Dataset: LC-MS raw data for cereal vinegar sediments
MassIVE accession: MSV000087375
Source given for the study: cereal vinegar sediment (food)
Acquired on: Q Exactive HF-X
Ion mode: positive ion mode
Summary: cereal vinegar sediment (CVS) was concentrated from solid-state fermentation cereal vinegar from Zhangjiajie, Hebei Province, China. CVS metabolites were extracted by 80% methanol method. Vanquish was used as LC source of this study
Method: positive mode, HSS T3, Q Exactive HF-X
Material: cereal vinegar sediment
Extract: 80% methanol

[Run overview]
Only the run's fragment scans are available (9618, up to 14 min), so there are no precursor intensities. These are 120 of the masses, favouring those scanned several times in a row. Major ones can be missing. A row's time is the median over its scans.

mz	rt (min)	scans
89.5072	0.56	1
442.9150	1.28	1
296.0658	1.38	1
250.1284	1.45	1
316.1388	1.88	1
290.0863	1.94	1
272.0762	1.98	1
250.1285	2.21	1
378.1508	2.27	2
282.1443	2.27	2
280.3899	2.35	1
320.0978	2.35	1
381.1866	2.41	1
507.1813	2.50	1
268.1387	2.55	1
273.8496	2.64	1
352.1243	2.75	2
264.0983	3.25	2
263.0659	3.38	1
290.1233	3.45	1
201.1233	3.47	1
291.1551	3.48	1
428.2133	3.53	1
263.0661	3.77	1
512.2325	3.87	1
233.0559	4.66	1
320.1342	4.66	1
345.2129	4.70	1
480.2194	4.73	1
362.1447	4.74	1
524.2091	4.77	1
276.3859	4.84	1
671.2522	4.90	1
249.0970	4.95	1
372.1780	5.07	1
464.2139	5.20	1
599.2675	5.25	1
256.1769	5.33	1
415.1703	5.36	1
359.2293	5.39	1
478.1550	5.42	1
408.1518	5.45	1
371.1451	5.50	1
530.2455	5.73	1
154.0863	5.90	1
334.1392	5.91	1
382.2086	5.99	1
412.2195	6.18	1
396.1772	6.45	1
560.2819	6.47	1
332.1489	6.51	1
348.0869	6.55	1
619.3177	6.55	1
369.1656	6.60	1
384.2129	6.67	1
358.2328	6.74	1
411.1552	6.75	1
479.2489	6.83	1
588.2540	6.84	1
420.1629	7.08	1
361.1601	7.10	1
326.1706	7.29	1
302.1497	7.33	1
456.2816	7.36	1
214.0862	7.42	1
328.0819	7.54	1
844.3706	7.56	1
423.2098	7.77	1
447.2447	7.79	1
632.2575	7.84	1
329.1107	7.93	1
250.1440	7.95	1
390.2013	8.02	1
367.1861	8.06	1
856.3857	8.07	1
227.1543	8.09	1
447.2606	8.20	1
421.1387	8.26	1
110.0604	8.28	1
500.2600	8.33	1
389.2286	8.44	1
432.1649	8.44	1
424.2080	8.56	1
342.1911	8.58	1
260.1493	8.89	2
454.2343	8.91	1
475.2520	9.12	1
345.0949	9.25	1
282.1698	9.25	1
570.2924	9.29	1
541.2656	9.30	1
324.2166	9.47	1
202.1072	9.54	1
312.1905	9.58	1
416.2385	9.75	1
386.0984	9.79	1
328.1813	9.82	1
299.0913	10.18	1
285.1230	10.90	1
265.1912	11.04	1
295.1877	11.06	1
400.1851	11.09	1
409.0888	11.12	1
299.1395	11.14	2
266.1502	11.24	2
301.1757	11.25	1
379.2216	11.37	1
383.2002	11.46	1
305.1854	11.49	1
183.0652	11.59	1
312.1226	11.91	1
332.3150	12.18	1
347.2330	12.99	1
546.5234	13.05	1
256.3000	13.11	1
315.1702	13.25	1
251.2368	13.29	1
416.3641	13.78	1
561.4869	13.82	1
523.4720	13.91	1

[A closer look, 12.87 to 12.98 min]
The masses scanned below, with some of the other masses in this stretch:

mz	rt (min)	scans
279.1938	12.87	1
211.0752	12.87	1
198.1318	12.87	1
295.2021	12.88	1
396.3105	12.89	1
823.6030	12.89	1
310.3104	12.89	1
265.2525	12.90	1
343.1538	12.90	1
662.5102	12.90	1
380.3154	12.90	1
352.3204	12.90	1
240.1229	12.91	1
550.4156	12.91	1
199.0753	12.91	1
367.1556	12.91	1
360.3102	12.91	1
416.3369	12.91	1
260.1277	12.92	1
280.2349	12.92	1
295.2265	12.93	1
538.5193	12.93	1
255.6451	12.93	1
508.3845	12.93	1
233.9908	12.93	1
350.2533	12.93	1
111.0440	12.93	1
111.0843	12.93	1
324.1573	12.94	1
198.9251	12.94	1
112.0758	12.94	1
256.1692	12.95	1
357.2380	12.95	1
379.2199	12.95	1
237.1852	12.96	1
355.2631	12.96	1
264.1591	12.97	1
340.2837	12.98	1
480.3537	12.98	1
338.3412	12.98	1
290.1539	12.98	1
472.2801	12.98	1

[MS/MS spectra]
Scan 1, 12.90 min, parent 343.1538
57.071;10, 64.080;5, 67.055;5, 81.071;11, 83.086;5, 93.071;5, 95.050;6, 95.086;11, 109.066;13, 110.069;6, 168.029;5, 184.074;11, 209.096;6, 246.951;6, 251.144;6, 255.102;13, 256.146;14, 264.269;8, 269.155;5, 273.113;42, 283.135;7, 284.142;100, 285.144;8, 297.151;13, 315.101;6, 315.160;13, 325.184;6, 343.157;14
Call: Ion formula C20H23O5+; adduct and structure open.
Peaks:
  m/z 57.071 C4H9+
  m/z 67.055 C5H7+
  m/z 81.071 C6H9+
  m/z 83.086 C6H11+
  m/z 93.071 C7H9+
  m/z 95.050 C6H7O+
  m/z 95.086 C7H11+
  m/z 109.066 C7H9O+
  m/z 209.096 C15H13O+
  m/z 251.144 C18H19O+
  m/z 255.102 C16H15O3+
  m/z 256.146 C17H20O2+•
  m/z 269.155 C18H21O2+
  m/z 273.113 C16H17O4+
  m/z 283.135 C18H19O3+
  m/z 284.142 C18H20O3+•
  m/z 315.160 C19H23O4+
  m/z 343.157 C20H23O5+ precursor

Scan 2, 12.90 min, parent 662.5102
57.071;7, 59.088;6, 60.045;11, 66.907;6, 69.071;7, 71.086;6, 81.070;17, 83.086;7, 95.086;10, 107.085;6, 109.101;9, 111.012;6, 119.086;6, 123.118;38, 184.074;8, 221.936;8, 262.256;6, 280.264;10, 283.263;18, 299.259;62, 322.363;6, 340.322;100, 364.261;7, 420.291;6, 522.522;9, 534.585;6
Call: Tentatively the lipid PE O-31:1 (C36H72NO7P, [M+H]+).
Peaks:
  m/z 57.071 C4H9+
  m/z 60.045 C2H6NO+
  m/z 69.071 C5H9+
  m/z 71.086 C5H11+
  m/z 81.070 C6H9+
  m/z 83.086 C6H11+
  m/z 95.086 C7H11+
  m/z 107.085 C8H11+
  m/z 109.101 C8H13+
  m/z 119.086 C9H11+
  m/z 123.118 C9H15+
  m/z 184.074 C5H15NO4P+
  m/z 299.259 C18H35O3+
  m/z 340.322 C21H42NO2+
  m/z 420.291 C21H43NO5P+

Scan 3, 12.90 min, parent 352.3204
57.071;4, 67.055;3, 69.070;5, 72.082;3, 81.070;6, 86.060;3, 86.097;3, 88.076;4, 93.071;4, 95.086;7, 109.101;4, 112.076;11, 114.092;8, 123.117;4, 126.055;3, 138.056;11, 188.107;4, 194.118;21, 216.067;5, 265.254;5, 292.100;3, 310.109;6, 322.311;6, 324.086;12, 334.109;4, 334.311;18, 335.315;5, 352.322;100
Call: Ion formula C22H42NO2+; adduct and structure open. A better scan would help confirm this.
Peaks:
  m/z 57.071 C4H9+
  m/z 67.055 C5H7+
  m/z 69.070 C5H9+
  m/z 72.082 C4H10N+
  m/z 81.070 C6H9+
  m/z 86.060 C4H8NO+
  m/z 86.097 C5H12N+
  m/z 88.076 C4H10NO+
  m/z 93.071 C7H9+
  m/z 95.086 C7H11+
  m/z 109.101 C8H13+
  m/z 112.076 C6H10NO+
  m/z 114.092 C6H12NO+
  m/z 123.117 C9H15+
  m/z 126.055 C6H8NO2+
  m/z 265.254 C18H33O+
  m/z 322.311 C21H40NO+
  m/z 334.311 C22H40NO+
  m/z 352.322 C22H42NO2+ precursor

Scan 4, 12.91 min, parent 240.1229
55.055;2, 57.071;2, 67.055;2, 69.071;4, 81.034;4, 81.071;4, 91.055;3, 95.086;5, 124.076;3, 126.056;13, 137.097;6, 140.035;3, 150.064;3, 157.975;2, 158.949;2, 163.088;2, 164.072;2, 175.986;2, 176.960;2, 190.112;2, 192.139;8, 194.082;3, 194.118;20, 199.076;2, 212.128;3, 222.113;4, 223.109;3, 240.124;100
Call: C12H18NO4+; most likely C12H17NO4 as [M+H]+. No structure assigned.
Peaks:
  m/z 55.055 C4H7+
  m/z 57.071 C4H9+
  m/z 67.055 C5H7+
  m/z 69.071 C5H9+
  m/z 81.034 C5H5O+
  m/z 81.071 C6H9+
  m/z 91.055 C7H7+
  m/z 95.086 C7H11+
  m/z 124.076 C7H10NO+
  m/z 126.056 C6H8NO2+
  m/z 137.097 C9H13O+
  m/z 140.035 C6H6NO3+
  m/z 164.072 C9H10NO2+
  m/z 194.082 C10H12NO3+
  m/z 194.118 C11H16NO2+
  m/z 212.128 C11H18NO3+
  m/z 222.113 C12H16NO3+
  m/z 240.124 C12H18NO4+ precursor

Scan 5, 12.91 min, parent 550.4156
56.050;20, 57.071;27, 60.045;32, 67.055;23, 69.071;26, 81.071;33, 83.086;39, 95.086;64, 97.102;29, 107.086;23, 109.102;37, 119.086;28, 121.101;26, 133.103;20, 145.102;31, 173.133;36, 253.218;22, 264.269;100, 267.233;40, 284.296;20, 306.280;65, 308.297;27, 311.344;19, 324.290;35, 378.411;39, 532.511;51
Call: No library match. Formula: undetermined. Small ions: 173.133 C13H17+, 145.102 C11H13+, 121.101 C9H13+, 119.086 C9H11+, 109.102 C8H13+, 107.086 C8H11+, 97.102 C7H13+, 95.086 C7H11+, 83.086 C6H11+, 81.071 C6H9+, 69.071 C5H9+, 67.055 C5H7+, 60.045 C2H6NO+.

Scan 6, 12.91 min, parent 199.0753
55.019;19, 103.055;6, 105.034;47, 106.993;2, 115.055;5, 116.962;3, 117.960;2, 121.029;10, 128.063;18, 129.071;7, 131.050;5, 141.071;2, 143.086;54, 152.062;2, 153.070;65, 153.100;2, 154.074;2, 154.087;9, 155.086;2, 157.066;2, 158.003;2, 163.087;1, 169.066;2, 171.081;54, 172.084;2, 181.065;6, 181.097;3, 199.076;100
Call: Ion formula C13H11O2+; adduct and structure open.
Peaks:
  m/z 55.019 C3H3O+
  m/z 103.055 C8H7+
  m/z 105.034 C7H5O+
  m/z 115.055 C9H7+
  m/z 121.029 C7H5O2+
  m/z 128.063 C10H8+•
  m/z 129.071 C10H9+
  m/z 131.050 C9H7O+
  m/z 143.086 C11H11+
  m/z 153.070 C12H9+
  m/z 171.081 C12H11O+
  m/z 181.065 C13H9O+
  m/z 199.076 C13H11O2+ precursor

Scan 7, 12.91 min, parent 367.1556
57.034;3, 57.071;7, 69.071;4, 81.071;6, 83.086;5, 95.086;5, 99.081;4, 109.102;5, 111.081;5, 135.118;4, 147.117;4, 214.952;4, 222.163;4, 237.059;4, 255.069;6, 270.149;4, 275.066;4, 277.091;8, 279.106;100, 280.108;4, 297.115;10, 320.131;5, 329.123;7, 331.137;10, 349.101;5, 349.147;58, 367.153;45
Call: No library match. Formula: undetermined. Precursor loses H2O to 349.147. Small ions: 83.086 C6H11+, 81.071 C6H9+, 57.071 C4H9+.

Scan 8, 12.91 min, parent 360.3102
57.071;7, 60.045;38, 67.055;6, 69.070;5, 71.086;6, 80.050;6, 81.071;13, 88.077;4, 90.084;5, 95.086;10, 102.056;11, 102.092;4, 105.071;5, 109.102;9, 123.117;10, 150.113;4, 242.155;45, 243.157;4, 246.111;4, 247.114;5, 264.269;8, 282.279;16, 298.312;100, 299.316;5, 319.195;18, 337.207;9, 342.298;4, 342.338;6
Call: Tentatively the lipid Cer 20:0;O3 (C20H41NO4, [M+H]+).
Peaks:
  m/z 57.071 C4H9+
  m/z 60.045 C2H6NO+
  m/z 67.055 C5H7+
  m/z 69.070 C5H9+
  m/z 71.086 C5H11+
  m/z 80.050 C5H6N+
  m/z 81.071 C6H9+
  m/z 95.086 C7H11+
  m/z 102.056 C4H8NO2+
  m/z 105.071 C8H9+
  m/z 109.102 C8H13+
  m/z 123.117 C9H15+
  m/z 264.269 C18H34N+
  m/z 298.312 C19H40NO+

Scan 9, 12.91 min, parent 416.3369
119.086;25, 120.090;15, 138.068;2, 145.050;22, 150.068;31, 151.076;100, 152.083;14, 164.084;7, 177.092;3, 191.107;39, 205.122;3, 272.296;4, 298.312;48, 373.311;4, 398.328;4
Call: Best formula C23H45NO5 as [M+H]+; not identified further.
Peaks:
  m/z 119.086 C9H11+
  m/z 145.050 C6H9O4+
  m/z 150.068 C9H10O2+•
  m/z 151.076 C9H11O2+
  m/z 152.083 C9H12O2+•
  m/z 191.107 C12H15O2+
  m/z 272.296 C17H38NO+
  m/z 298.312 C19H40NO+
  m/z 398.328 C23H44NO4+

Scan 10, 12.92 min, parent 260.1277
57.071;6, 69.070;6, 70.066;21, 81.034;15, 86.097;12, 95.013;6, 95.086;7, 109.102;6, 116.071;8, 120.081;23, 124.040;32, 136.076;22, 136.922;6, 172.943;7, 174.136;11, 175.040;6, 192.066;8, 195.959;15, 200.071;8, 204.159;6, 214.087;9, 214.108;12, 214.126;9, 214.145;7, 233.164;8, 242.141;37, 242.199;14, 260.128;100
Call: C15H18NO3+; most likely C15H17NO3 as [M+H]+. No structure assigned.
Candidates for C15H17NO3 [M+H]+, with the chance of each:
  N-cyclopentyl-N-(furan-2-ylmethyl)furan-2-carboxamide, O=C(c1ccco1)N(Cc1ccco1)C1CCCC1 (16%)
  2-[[(2E,4E)-hexa-2,4-dienoyl]amino]-3-phenylpropanoic acid, CC=CC=CC(=O)NC(Cc1ccccc1)C(=O)O (7%)
  none of these (77%)
Peaks:
  m/z 57.071 C4H9+
  m/z 69.070 C5H9+
  m/z 70.066 C4H8N+
  m/z 81.034 C5H5O+
  m/z 86.097 C5H12N+
  m/z 95.013 C5H3O2+
  m/z 95.086 C7H11+
  m/z 109.102 C8H13+
  m/z 116.071 C5H10NO2+
  m/z 120.081 C8H10N+
  m/z 124.040 C6H6NO2+
  m/z 136.076 C8H10NO+
  m/z 175.040 C10H7O3+
  m/z 192.066 C10H10NO3+
  m/z 200.071 C12H10NO2+
  m/z 214.087 C13H12NO2+
  m/z 260.128 C15H18NO3+ precursor

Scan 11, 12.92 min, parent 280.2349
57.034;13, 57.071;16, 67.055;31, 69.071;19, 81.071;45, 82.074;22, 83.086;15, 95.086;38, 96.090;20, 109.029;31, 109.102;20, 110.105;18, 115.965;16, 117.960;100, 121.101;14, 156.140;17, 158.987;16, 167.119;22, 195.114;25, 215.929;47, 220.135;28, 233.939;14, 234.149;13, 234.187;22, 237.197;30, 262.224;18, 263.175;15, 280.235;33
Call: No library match. Formula: undetermined. Small ions: 83.086 C6H11+, 69.071 C5H9+, 57.071 C4H9+, 57.034 C3H5O+.

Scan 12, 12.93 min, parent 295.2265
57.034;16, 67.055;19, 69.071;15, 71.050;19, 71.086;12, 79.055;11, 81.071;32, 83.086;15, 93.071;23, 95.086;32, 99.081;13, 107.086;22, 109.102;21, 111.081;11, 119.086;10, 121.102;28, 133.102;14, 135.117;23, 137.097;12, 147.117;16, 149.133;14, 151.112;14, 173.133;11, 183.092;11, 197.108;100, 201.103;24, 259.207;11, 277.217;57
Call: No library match. Formula: undetermined. Precursor loses H2O to 277.217, 2 H2O to 259.207. Small ions: 151.112 C10H15O+, 149.133 C11H17+, 147.117 C11H15+, 137.097 C9H13O+, 135.117 C10H15+, 133.102 C10H13+, 121.102 C9H13+, 119.086 C9H11+, 111.081 C7H11O+, 109.102 C8H13+, 107.086 C8H11+, 99.081 C6H11O+, 95.086 C7H11+, 93.071 C7H9+, 83.086 C6H11+, 81.071 C6H9+, 79.055 C6H7+, 71.086 C5H11+, 71.050 C4H7O+, 69.071 C5H9+, 67.055 C5H7+, 57.034 C3H5O+.

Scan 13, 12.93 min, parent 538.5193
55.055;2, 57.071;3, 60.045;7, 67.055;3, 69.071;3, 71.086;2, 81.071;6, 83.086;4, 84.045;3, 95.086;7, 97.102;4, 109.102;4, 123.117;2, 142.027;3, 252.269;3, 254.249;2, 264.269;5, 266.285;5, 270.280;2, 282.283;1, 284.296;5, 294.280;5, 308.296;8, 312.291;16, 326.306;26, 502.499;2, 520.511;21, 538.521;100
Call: Ion formula C34H68NO3+; adduct and structure open.
Peaks:
  m/z 55.055 C4H7+
  m/z 57.071 C4H9+
  m/z 60.045 C2H6NO+
  m/z 67.055 C5H7+
  m/z 69.071 C5H9+
  m/z 71.086 C5H11+
  m/z 81.071 C6H9+
  m/z 83.086 C6H11+
  m/z 84.045 C4H6NO+
  m/z 95.086 C7H11+
  m/z 97.102 C7H13+
  m/z 109.102 C8H13+
  m/z 123.117 C9H15+
  m/z 252.269 C17H34N+
  m/z 254.249 C16H32NO+
  m/z 264.269 C18H34N+
  m/z 266.285 C18H36N+
  m/z 270.280 C17H36NO+
  m/z 284.296 C18H38NO+
  m/z 294.280 C19H36NO+
  m/z 308.296 C20H38NO+
  m/z 312.291 C19H38NO2+
  m/z 326.306 C20H40NO2+
  m/z 502.499 C34H64NO+
  m/z 520.511 C34H66NO2+
  m/z 538.521 C34H68NO3+ precursor

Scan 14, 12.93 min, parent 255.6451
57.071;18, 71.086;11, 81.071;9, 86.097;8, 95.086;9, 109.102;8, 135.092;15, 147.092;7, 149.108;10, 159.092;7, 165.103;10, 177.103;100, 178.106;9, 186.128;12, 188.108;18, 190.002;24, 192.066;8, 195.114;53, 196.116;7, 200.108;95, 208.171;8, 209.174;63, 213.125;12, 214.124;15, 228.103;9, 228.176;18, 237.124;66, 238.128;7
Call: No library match. Formula: undetermined.

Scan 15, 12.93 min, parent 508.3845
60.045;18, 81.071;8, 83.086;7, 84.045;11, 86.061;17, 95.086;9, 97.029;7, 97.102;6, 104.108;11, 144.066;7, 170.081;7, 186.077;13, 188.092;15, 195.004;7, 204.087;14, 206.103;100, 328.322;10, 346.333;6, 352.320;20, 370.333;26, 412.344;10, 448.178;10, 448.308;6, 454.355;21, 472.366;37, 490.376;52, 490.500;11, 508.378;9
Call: C26H54NO8+; most likely C26H53NO8 as [M+H]+. No structure assigned.
Peaks:
  m/z 60.045 C2H6NO+
  m/z 81.071 C6H9+
  m/z 83.086 C6H11+
  m/z 84.045 C4H6NO+
  m/z 86.061 C4H8NO+
  m/z 95.086 C7H11+
  m/z 97.029 C5H5O2+
  m/z 97.102 C7H13+
  m/z 104.108 C5H14NO+
  m/z 144.066 C6H10NO3+
  m/z 170.081 C8H12NO3+
  m/z 186.077 C8H12NO4+
  m/z 188.092 C8H14NO4+
  m/z 204.087 C8H14NO5+
  m/z 206.103 C8H16NO5+
  m/z 328.322 C20H42NO2+
  m/z 346.333 C20H44NO3+
  m/z 370.333 C22H44NO3+
  m/z 412.344 C24H46NO4+
  m/z 454.355 C26H48NO5+
  m/z 472.366 C26H50NO6+
  m/z 490.376 C26H52NO7+

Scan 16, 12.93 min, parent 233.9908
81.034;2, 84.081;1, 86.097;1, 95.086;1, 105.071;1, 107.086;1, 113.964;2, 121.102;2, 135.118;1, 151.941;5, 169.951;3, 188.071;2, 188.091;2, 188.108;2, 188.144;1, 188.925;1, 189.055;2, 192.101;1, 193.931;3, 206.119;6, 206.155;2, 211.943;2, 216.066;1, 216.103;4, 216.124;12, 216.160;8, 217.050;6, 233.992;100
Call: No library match. Formula: undetermined.

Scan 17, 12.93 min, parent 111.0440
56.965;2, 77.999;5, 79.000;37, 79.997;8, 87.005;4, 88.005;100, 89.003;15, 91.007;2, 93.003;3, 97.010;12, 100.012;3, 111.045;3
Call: Tentative composition C6H7O2+. Possibly formed in the source. Some main peaks are unassigned, so the spectrum may be mixed.

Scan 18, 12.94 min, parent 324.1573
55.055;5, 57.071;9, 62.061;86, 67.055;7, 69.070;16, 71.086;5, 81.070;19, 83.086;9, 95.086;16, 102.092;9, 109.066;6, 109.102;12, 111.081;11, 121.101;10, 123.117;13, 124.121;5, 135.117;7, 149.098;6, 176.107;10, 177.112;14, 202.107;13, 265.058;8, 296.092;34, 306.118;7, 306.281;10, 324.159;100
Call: Tentative composition C18H23NNaO3+. This ion alone may not settle the call.
Peaks:
  m/z 55.055 C4H7+
  m/z 57.071 C4H9+
  m/z 62.061 C2H8NO+
  m/z 67.055 C5H7+
  m/z 69.070 C5H9+
  m/z 71.086 C5H11+
  m/z 81.070 C6H9+
  m/z 83.086 C6H11+
  m/z 95.086 C7H11+
  m/z 102.092 C5H12NO+
  m/z 109.066 C7H9O+
  m/z 109.102 C8H13+
  m/z 111.081 C7H11O+
  m/z 121.101 C9H13+
  m/z 123.117 C9H15+
  m/z 135.117 C10H15+
  m/z 149.098 C10H13O+
  m/z 324.159 C18H23NNaO3+ precursor

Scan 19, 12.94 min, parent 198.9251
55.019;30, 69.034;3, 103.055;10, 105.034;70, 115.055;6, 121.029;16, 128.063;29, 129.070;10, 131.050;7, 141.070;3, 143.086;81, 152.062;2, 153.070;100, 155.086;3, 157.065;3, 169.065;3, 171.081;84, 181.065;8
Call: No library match. Formula: undetermined.

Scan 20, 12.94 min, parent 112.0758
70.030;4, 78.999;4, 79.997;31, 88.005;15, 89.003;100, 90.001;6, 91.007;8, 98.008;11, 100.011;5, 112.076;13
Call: Tentative composition C6H10NO+. This ion alone may not settle the call. Some main peaks are unassigned, so the spectrum may be mixed.

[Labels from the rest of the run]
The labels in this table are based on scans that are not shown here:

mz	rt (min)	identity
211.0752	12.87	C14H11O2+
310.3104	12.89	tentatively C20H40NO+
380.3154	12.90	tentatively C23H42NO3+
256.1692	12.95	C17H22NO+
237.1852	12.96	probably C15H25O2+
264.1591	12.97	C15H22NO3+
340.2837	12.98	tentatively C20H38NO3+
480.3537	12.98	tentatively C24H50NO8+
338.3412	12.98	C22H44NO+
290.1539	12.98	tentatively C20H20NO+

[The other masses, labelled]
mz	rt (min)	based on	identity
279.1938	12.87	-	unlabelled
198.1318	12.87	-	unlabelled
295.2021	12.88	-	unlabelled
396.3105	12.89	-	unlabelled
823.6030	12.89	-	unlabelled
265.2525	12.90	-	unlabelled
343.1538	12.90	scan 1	C20H23O5+
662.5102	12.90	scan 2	tentatively PE O-31:1, C36H72NO7P [M+H]+
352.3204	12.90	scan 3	probably C22H42NO2+
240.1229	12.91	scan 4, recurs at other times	probably C12H17NO4 [M+H]+ (perhaps background, or a peak's tail)
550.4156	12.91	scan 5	unlabelled
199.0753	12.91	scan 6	C13H11O2+
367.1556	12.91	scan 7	unlabelled
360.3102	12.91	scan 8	tentatively Cer 20:0;O3, C20H41NO4 [M+H]+
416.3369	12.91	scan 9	probably C23H45NO5 [M+H]+
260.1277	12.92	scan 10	probably C15H17NO3 [M+H]+
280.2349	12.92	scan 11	unlabelled
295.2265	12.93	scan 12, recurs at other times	unlabelled (perhaps background, or a peak's tail)
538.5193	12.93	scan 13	C34H68NO3+
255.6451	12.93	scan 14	unlabelled
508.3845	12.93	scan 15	probably C26H53NO8 [M+H]+
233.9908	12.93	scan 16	unlabelled
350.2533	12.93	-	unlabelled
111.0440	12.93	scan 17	tentatively C6H7O2+ (the spectrum may be mixed)
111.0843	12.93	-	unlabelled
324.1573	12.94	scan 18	tentatively C18H23NNaO3+
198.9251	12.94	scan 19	unlabelled
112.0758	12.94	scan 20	tentatively C6H10NO+ (the spectrum may be mixed)
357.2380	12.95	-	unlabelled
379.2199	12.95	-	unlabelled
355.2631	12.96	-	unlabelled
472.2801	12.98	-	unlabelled